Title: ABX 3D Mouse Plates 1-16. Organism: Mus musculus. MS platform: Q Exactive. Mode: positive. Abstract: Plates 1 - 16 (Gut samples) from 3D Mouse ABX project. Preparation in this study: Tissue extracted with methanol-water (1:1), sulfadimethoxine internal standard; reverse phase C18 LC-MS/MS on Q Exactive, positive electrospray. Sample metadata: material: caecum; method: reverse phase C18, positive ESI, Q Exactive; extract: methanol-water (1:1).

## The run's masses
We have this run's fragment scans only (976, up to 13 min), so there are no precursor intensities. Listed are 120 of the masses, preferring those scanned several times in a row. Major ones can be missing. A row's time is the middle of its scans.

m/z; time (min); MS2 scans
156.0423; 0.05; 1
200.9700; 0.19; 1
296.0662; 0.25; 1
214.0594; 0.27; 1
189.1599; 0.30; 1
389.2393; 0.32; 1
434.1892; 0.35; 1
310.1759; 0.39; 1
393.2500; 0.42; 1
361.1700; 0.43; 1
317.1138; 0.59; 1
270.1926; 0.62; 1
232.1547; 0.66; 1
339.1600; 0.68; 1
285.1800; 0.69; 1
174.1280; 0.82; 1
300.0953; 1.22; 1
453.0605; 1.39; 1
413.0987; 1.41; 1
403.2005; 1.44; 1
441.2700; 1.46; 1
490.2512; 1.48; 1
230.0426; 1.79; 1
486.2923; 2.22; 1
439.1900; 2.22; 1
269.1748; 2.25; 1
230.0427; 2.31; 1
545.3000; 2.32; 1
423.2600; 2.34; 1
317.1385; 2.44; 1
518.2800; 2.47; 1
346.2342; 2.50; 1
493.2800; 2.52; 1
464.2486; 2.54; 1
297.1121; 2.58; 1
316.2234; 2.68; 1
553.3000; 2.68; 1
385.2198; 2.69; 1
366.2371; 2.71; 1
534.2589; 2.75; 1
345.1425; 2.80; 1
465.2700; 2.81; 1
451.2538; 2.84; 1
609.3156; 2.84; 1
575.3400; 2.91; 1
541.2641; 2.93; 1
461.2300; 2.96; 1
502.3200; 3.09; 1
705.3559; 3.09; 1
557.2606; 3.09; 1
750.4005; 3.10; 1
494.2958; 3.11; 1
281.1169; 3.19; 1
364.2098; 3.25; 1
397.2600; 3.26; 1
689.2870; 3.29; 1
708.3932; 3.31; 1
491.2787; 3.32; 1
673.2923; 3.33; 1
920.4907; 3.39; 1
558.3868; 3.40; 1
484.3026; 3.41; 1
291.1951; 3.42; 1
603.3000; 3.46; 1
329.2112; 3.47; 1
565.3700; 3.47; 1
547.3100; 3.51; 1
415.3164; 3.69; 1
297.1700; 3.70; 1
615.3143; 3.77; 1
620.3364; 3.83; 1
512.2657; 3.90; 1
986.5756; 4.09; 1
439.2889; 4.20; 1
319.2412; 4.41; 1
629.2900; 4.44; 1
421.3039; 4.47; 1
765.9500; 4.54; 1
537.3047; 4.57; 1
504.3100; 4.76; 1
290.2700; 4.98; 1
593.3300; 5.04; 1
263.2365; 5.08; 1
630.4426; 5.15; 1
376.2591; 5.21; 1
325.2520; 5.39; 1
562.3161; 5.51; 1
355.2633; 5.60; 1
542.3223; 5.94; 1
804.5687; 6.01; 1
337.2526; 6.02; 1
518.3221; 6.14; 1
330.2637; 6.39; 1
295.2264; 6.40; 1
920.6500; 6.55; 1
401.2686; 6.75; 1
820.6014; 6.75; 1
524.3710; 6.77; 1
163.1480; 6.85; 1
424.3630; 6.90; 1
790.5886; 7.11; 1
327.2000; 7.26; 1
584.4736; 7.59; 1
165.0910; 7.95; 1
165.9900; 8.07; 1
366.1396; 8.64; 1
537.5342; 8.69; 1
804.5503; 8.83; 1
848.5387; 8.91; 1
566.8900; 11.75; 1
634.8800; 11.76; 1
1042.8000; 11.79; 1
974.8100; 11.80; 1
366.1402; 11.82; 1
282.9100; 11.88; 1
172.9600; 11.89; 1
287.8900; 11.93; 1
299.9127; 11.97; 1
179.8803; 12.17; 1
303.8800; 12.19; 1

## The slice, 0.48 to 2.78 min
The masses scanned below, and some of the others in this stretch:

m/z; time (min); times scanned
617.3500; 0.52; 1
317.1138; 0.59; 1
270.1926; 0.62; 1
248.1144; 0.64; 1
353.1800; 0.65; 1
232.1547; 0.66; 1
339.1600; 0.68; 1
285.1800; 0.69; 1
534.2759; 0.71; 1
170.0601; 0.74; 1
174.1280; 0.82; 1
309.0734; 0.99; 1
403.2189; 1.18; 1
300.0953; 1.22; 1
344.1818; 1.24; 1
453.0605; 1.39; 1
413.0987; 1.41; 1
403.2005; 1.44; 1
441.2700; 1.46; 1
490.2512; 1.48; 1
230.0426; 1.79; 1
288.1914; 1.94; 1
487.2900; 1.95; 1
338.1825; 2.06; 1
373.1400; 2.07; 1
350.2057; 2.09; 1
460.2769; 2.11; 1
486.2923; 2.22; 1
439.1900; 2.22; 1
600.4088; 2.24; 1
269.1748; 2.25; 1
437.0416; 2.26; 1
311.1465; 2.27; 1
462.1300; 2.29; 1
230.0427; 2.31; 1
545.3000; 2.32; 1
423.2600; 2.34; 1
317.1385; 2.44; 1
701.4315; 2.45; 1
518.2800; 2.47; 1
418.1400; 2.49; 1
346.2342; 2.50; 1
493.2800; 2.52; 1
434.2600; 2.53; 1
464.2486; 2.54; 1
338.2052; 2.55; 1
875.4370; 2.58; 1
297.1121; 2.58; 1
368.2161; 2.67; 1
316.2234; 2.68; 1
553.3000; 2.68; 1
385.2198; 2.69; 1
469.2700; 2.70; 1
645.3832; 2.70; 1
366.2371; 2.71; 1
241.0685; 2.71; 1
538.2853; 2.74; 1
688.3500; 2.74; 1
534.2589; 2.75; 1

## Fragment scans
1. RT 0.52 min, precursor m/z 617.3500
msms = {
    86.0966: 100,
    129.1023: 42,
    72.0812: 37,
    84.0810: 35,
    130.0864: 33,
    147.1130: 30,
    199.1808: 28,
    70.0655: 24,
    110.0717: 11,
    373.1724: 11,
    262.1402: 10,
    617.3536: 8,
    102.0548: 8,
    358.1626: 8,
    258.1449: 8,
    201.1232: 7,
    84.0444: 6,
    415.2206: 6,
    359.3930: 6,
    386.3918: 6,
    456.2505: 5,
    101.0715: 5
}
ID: Tentative composition C27H49N6O10+.
Peaks: 617.3536: C27H49N6O10+ (precursor); 456.2505: C25H34N3O5+; 415.2206: C18H31N4O7+; 373.1724: C15H25N4O7+; 358.1626: C15H24N3O7+; 262.1402: C10H20N3O5+; 258.1449: C11H20N3O4+; 201.1232: C9H17N2O3+; 199.1808: C11H23N2O+; 147.1130: C6H15N2O2+; 130.0864: C6H12NO2+; 129.1023: C6H13N2O+; 110.0717: C5H8N3+; 102.0548: C4H8NO2+; 101.0715: C4H9N2O+; 86.0966: C5H12N+; 84.0810: C5H10N+; 84.0444: C4H6NO+; 72.0812: C4H10N+; 70.0655: C4H8N+

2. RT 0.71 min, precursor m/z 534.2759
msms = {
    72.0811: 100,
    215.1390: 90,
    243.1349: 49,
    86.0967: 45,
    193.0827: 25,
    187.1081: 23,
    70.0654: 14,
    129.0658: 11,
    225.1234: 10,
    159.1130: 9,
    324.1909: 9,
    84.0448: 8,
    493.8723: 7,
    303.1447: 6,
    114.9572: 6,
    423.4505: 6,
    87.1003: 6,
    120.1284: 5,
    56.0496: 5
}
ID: Fragments with one fitting formula: 129.0658 C5H9N2O2+, 86.0967 C5H12N+, 84.0448 C4H6NO+, 72.0811 C4H10N+, 70.0654 C4H8N+. Possible markers: 86.0967 (leucine or isoleucine immonium). No confident formula. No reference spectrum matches.

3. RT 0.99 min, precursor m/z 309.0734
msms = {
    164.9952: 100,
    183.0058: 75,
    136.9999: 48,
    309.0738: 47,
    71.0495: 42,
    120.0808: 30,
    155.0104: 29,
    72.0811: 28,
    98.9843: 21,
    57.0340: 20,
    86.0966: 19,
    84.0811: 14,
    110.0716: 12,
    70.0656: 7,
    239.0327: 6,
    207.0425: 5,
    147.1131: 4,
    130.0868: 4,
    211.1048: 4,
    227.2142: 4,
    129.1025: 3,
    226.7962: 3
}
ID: Fragments with one fitting formula: 120.0808 C8H10N+, 86.0966 C5H12N+, 84.0811 C5H10N+, 72.0811 C4H10N+, 71.0495 C4H7O+, 70.0656 C4H8N+, 57.0340 C3H5O+. Possible markers: 120.0808 (phenylalanine immonium), 86.0966 (leucine or isoleucine immonium). No confident formula. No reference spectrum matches.

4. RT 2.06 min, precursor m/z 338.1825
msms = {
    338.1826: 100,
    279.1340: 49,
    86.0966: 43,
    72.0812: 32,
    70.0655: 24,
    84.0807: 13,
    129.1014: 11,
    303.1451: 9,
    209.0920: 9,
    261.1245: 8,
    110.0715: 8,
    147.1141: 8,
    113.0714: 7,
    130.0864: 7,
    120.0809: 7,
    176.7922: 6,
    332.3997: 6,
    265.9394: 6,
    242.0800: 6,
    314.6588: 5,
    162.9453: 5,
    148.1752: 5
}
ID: Ion C15H24N5O4+, likely [M+H]+ of C15H23N5O4; structure open. This scan alone may not settle the call.
Peaks: 338.1826: C15H24N5O4+ (precursor); 303.1451: C15H19N4O3+; 279.1340: C14H19N2O4+; 261.1245: C14H17N2O3+; 242.0800: C12H10N4O2+•; 209.0920: C10H13N2O3+; 130.0864: C6H12NO2+; 120.0809: C8H10N+; 113.0714: C5H9N2O+; 110.0715: C5H8N3+; 86.0966: C5H12N+; 84.0807: C5H10N+; 72.0812: C4H10N+; 70.0655: C4H8N+
Chance of each structure for C15H23N5O4 [M+H]+: COC(=O)C(C)NC(=O)C(Cc1cnc[nH]1)NC(=O)C1CCCN1 (in silico): 0.17; not listed: 0.83

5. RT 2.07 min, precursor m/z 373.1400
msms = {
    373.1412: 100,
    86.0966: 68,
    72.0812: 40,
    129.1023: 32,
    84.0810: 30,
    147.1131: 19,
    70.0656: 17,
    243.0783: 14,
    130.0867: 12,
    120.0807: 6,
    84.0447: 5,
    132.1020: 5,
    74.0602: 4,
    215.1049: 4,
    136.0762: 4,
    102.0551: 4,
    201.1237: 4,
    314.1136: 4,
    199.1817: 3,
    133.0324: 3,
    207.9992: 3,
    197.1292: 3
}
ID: Fragments with one fitting formula: 147.1131 C6H15N2O2+, 136.0762 C8H10NO+, 130.0867 C6H12NO2+, 120.0807 C8H10N+, 102.0551 C4H8NO2+, 86.0966 C5H12N+, 84.0810 C5H10N+, 84.0447 C4H6NO+, 74.0602 C3H8NO+, 72.0812 C4H10N+, 70.0656 C4H8N+. Possible markers: 86.0966 (leucine or isoleucine immonium), 84.0810 (lysine or pipecolate immonium), 70.0656 (proline immonium). No confident formula. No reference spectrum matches.

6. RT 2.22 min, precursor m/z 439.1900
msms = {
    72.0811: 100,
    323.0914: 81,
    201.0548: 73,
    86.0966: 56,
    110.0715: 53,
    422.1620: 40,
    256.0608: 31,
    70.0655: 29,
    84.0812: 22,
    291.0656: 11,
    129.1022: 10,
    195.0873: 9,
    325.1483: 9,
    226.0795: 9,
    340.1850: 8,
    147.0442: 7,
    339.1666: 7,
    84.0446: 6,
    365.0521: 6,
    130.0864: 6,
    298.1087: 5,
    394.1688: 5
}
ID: Fragments with one fitting formula: 86.0966 C5H12N+, 84.0812 C5H10N+, 84.0446 C4H6NO+, 72.0811 C4H10N+, 70.0655 C4H8N+. Possible markers: 86.0966 (leucine or isoleucine immonium), 84.0812 (lysine or pipecolate immonium), 70.0655 (proline immonium). No confident formula. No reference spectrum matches.

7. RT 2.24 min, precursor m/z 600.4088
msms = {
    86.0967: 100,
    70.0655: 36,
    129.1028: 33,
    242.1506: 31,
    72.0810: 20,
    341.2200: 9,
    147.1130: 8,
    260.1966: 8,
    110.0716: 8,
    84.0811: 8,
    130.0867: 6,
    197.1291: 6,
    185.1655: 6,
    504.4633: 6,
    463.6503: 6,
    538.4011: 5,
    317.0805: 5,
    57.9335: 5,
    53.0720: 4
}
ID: Ion C28H54N7O7+, likely [M+H]+ of C28H53N7O7; structure open.
Peaks: 341.2200: C16H29N4O4+; 317.0805: C20H13O4+; 260.1966: C12H26N3O3+; 242.1506: C11H20N3O3+; 197.1291: C10H17N2O2+; 185.1655: C10H21N2O+; 147.1130: C6H15N2O2+; 130.0867: C6H12NO2+; 129.1028: C6H13N2O+; 110.0716: C5H8N3+; 86.0967: C5H12N+; 84.0811: C5H10N+; 72.0810: C4H10N+; 70.0655: C4H8N+
Chance of each structure for C28H53N7O7 [M+H]+: CCC(C)C(NC(=O)C(CCCCN)NC(=O)C(N)CC(C)C)C(=O)NC(C(=O)NC(CCC(N)=O)C(=O)O)C(C)C: 0.11; CCC(C)C(N)C(=O)NC(CCC(N)=O)C(=O)NC(C(=O)NC(C(=O)NC(CCCCN)C(=O)O)C(C)CC)C(C)C (in silico): 0.08; not listed: 0.81

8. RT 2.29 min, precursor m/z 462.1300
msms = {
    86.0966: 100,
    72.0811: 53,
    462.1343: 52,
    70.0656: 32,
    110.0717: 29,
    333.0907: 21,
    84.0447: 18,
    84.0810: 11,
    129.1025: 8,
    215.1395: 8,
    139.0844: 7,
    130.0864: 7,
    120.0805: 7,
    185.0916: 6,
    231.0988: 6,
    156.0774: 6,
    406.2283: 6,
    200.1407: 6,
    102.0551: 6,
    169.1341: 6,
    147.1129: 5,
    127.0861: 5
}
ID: Fragments with one fitting formula: 169.1341 C9H17N2O+, 147.1129 C6H15N2O2+, 129.1025 C6H13N2O+, 120.0805 C8H10N+, 102.0551 C4H8NO2+, 86.0966 C5H12N+, 84.0810 C5H10N+, 84.0447 C4H6NO+, 72.0811 C4H10N+, 70.0656 C4H8N+. Possible markers: 86.0966 (leucine or isoleucine immonium), 84.0447 (glutamate or glutamine fragment), 70.0656 (proline immonium). Candidate ion formulas, none certain: C24H20N3O7+ 0.16. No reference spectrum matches.

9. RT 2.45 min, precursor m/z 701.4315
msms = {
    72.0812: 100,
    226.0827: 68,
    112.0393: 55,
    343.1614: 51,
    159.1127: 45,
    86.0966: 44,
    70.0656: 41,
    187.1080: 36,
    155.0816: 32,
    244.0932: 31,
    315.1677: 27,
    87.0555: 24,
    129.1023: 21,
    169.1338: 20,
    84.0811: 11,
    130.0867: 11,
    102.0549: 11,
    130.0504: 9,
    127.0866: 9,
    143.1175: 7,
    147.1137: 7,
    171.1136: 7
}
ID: Fragments with one fitting formula: 130.0867 C6H12NO2+, 130.0504 C5H8NO3+, 112.0393 C5H6NO2+, 102.0549 C4H8NO2+, 87.0555 C3H7N2O+, 86.0966 C5H12N+, 84.0811 C5H10N+, 72.0812 C4H10N+, 70.0656 C4H8N+. Possible markers: 86.0966 (leucine or isoleucine immonium), 70.0656 (proline immonium). No confident formula. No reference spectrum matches.

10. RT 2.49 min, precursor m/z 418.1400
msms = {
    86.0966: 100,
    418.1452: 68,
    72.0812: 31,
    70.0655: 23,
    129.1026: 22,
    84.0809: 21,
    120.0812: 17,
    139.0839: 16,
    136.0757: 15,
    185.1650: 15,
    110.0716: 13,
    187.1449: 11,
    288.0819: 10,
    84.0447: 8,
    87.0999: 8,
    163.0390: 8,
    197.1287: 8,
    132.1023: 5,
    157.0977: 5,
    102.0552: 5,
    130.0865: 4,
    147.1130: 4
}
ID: Fragments with one fitting formula: 132.1023 C6H14NO2+, 129.1026 C6H13N2O+, 120.0812 C8H10N+, 102.0552 C4H8NO2+, 86.0966 C5H12N+, 84.0809 C5H10N+, 84.0447 C4H6NO+, 72.0812 C4H10N+, 70.0655 C4H8N+. Possible markers: 120.0812 (phenylalanine immonium), 86.0966 (leucine or isoleucine immonium), 84.0809 (lysine or pipecolate immonium). Candidate ion formulas, none certain: C23H20N3O5+ 0.32. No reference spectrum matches.

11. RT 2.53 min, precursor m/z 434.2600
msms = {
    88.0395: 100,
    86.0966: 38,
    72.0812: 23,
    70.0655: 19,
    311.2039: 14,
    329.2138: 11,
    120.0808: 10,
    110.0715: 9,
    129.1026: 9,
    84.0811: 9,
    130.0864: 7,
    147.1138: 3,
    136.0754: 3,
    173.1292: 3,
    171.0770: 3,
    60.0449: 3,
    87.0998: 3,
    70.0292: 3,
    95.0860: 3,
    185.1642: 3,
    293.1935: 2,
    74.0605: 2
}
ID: Tentative composition C18H36N5O7+. Another ion of the same compound would help confirm this.
Peaks: 130.0864: C6H12NO2+; 129.1026: C6H13N2O+; 120.0808: C8H10N+; 110.0715: C5H8N3+; 88.0395: C3H6NO2+; 86.0966: C5H12N+; 84.0811: C5H10N+; 72.0812: C4H10N+; 70.0655: C4H8N+

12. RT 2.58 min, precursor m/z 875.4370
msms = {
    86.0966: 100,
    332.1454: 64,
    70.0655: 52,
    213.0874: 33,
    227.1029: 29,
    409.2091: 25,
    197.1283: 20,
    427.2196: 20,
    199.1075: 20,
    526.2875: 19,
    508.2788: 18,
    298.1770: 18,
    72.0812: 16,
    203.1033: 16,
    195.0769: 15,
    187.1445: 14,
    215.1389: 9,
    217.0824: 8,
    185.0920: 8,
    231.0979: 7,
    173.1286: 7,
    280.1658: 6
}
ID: Fragments with one fitting formula: 86.0966 C5H12N+, 72.0812 C4H10N+, 70.0655 C4H8N+. Possible markers: 86.0966 (leucine or isoleucine immonium), 70.0655 (proline immonium). No confident formula. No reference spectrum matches.

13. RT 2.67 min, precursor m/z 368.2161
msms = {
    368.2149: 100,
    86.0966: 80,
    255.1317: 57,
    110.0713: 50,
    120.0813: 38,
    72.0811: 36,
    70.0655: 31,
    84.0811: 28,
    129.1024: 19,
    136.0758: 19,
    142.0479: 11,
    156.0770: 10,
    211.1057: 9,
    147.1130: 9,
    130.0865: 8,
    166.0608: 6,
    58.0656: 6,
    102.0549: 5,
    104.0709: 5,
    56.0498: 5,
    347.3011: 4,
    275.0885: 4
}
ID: Fragments with one fitting formula: 147.1130 C6H15N2O2+, 120.0813 C8H10N+, 110.0713 C5H8N3+, 104.0709 C4H10NO2+, 102.0549 C4H8NO2+, 86.0966 C5H12N+, 84.0811 C5H10N+, 72.0811 C4H10N+, 70.0655 C4H8N+, 58.0656 C3H8N+, 56.0498 C3H6N+. Possible markers: 120.0813 (phenylalanine immonium), 110.0713 (histidine immonium), 86.0966 (leucine or isoleucine immonium). No confident formula. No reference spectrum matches.

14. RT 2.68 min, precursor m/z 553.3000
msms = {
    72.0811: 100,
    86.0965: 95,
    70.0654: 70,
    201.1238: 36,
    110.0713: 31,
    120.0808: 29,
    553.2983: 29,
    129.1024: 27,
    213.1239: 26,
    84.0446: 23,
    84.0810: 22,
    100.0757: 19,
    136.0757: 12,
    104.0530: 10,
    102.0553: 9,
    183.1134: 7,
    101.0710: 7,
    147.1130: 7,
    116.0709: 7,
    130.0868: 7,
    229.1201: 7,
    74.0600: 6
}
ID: Fragments with one fitting formula: 147.1130 C6H15N2O2+, 130.0868 C6H12NO2+, 120.0808 C8H10N+, 116.0709 C5H10NO2+, 110.0713 C5H8N3+, 102.0553 C4H8NO2+, 101.0710 C4H9N2O+, 86.0965 C5H12N+, 84.0810 C5H10N+, 84.0446 C4H6NO+, 74.0600 C3H8NO+, 72.0811 C4H10N+, 70.0654 C4H8N+. Possible markers: 120.0808 (phenylalanine immonium), 110.0713 (histidine immonium), 86.0965 (leucine or isoleucine immonium). No confident formula. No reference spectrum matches.

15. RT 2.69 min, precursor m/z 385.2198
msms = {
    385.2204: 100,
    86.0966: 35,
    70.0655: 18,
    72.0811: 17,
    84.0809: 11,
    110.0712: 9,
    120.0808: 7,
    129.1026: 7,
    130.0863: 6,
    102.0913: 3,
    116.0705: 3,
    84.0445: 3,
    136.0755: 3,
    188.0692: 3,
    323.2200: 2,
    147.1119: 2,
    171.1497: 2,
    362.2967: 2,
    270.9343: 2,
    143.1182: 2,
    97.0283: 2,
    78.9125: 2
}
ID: Fragments with one fitting formula: 171.1497 C9H19N2O+, 129.1026 C6H13N2O+, 120.0808 C8H10N+, 116.0705 C5H10NO2+, 110.0712 C5H8N3+, 86.0966 C5H12N+, 84.0809 C5H10N+, 84.0445 C4H6NO+, 72.0811 C4H10N+, 70.0655 C4H8N+. Possible markers: 120.0808 (phenylalanine immonium), 110.0712 (histidine immonium), 86.0966 (leucine or isoleucine immonium). Candidate ion formulas, none certain: C16H29N6O5+ 0.09. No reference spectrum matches.

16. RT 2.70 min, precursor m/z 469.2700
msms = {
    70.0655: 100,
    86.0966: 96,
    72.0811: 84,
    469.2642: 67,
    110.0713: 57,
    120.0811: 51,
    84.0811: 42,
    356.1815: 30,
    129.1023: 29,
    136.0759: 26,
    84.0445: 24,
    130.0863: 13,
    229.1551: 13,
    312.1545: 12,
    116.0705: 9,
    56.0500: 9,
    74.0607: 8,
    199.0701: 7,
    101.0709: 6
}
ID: Fragments with one fitting formula: 120.0811 C8H10N+, 116.0705 C5H10NO2+, 110.0713 C5H8N3+, 101.0709 C4H9N2O+, 86.0966 C5H12N+, 84.0811 C5H10N+, 84.0445 C4H6NO+, 74.0607 C3H8NO+, 72.0811 C4H10N+, 70.0655 C4H8N+, 56.0500 C3H6N+. Possible markers: 120.0811 (phenylalanine immonium), 110.0713 (histidine immonium), 86.0966 (leucine or isoleucine immonium). No confident formula. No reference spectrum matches.

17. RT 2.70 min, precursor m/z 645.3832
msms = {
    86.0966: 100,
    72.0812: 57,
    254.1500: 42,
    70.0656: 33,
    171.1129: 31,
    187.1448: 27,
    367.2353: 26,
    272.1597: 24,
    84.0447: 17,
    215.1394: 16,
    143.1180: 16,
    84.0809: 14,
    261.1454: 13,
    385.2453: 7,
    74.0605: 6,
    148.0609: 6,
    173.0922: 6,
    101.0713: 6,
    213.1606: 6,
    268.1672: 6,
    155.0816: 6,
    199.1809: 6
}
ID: Ion C29H53N6O10+, likely [M+H]+ of C29H52N6O10; structure open.
Peaks: 254.1500: C12H20N3O3+; 215.1394: C10H19N2O3+; 213.1606: C11H21N2O2+; 199.1809: C11H23N2O+; 187.1448: C9H19N2O2+; 173.0922: C7H13N2O3+; 171.1129: C8H15N2O2+; 155.0816: C7H11N2O2+; 148.0609: C5H10NO4+; 143.1180: C7H15N2O+; 101.0713: C4H9N2O+; 86.0966: C5H12N+; 84.0809: C5H10N+; 84.0447: C4H6NO+; 74.0605: C3H8NO+; 72.0812: C4H10N+; 70.0656: C4H8N+

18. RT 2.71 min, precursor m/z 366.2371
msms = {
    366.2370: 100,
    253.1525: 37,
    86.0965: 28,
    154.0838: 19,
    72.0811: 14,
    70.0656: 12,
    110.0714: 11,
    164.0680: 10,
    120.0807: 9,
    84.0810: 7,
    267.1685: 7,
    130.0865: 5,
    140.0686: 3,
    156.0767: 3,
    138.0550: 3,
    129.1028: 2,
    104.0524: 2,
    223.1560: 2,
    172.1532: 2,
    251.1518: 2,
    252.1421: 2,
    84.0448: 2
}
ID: Ion C17H33N3NaO4+, likely [M+Na]+ of C17H33N3O4; structure open.
Peaks: 366.2370: C17H33N3NaO4+ (precursor); 267.1685: C12H24N2NaO3+; 253.1525: C11H22N2NaO3+; 164.0680: C7H11NNaO2+; 156.0767: C6H10N3O2+; 154.0838: C6H13NNaO2+; 140.0686: C5H11NNaO2+; 138.0550: C7H8NO2+; 130.0865: C6H12NO2+; 129.1028: C6H13N2O+; 120.0807: C8H10N+; 110.0714: C5H8N3+; 86.0965: C5H12N+; 84.0810: C5H10N+; 84.0448: C4H6NO+; 72.0811: C4H10N+; 70.0656: C4H8N+

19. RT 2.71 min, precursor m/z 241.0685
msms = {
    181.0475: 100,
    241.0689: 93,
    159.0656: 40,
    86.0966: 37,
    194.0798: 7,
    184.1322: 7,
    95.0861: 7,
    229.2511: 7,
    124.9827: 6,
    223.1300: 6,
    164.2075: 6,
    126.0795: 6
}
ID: Losses from the precursor: C2H4O2 to 181.0475. No confident formula. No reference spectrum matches.

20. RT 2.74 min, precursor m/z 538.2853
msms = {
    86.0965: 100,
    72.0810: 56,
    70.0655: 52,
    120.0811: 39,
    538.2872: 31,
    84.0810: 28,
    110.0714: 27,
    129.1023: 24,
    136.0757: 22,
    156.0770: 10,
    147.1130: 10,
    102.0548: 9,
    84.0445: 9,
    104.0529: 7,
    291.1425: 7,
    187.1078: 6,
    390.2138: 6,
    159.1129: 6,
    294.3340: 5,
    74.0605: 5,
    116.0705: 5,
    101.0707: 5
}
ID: Tentative composition C23H41N5NaO8+. Another ion of the same compound would help confirm this.
Peaks: 538.2872: C23H41N5NaO8+ (precursor); 187.1078: C8H15N2O3+; 159.1129: C7H15N2O2+; 156.0770: C6H10N3O2+; 147.1130: C6H15N2O2+; 136.0757: C8H10NO+; 129.1023: C6H13N2O+; 120.0811: C8H10N+; 116.0705: C5H10NO2+; 110.0714: C5H8N3+; 102.0548: C4H8NO2+; 101.0707: C4H9N2O+; 86.0965: C5H12N+; 84.0810: C5H10N+; 84.0445: C4H6NO+; 74.0605: C3H8NO+; 72.0810: C4H10N+; 70.0655: C4H8N+

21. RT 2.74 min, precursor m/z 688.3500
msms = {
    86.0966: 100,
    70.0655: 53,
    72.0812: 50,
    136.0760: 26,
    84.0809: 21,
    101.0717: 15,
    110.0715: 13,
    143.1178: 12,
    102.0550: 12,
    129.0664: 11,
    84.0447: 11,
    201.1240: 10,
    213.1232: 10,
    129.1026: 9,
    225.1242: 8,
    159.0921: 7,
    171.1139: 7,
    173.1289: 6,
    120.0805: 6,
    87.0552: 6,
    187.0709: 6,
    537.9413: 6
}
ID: Fragments with one fitting formula: 159.0921 C10H11N2+, 136.0760 C8H10NO+, 129.1026 C6H13N2O+, 120.0805 C8H10N+, 102.0550 C4H8NO2+, 101.0717 C4H9N2O+, 87.0552 C3H7N2O+, 86.0966 C5H12N+, 84.0809 C5H10N+, 84.0447 C4H6NO+, 72.0812 C4H10N+, 70.0655 C4H8N+. Possible markers: 136.0760 (tyrosine immonium), 86.0966 (leucine or isoleucine immonium), 84.0809 (lysine or pipecolate immonium). No confident formula. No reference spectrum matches.

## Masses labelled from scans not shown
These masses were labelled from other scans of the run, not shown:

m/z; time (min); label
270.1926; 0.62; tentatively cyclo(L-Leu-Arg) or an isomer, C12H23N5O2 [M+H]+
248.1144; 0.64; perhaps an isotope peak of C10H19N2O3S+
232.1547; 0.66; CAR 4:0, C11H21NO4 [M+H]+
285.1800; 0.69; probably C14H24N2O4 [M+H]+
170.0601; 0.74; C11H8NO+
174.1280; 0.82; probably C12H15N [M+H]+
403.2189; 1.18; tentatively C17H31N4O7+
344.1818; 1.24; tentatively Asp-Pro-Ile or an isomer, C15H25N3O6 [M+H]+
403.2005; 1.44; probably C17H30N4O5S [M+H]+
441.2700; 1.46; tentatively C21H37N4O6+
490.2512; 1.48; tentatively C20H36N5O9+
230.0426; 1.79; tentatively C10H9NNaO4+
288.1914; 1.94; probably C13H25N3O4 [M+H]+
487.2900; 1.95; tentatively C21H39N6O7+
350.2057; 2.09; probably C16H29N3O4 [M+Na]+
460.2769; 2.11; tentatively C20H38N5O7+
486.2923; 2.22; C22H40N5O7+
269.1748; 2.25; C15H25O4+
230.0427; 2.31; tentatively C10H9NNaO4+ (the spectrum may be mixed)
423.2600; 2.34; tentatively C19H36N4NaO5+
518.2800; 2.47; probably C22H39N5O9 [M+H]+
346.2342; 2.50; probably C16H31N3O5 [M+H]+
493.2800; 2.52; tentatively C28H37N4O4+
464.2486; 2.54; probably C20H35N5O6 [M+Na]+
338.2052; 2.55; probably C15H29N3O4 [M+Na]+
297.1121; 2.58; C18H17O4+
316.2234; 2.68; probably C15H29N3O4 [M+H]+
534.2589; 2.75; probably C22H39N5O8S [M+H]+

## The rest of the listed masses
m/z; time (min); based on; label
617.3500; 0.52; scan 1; tentatively C27H49N6O10+
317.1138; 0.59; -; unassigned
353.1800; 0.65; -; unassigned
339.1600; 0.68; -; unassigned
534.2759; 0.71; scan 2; unassigned
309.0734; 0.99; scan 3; unassigned
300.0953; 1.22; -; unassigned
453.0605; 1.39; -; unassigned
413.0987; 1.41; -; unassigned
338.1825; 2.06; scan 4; probably C15H23N5O4 [M+H]+
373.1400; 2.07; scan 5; unassigned
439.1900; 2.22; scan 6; unassigned
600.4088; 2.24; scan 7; probably C28H53N7O7 [M+H]+
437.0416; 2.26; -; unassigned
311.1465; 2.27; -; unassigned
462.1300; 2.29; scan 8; unassigned
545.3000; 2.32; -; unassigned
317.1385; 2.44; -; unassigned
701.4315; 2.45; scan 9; unassigned
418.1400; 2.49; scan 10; unassigned
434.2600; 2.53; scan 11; tentatively C18H36N5O7+
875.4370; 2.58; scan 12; unassigned
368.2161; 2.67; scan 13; unassigned
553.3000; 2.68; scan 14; unassigned
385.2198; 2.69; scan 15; unassigned
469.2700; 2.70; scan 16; unassigned
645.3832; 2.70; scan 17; probably C29H52N6O10 [M+H]+
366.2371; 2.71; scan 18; probably C17H33N3O4 [M+Na]+
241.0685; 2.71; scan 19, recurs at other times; unassigned (perhaps background, or a peak's tail)
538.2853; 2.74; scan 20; tentatively C23H41N5NaO8+
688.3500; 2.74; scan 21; unassigned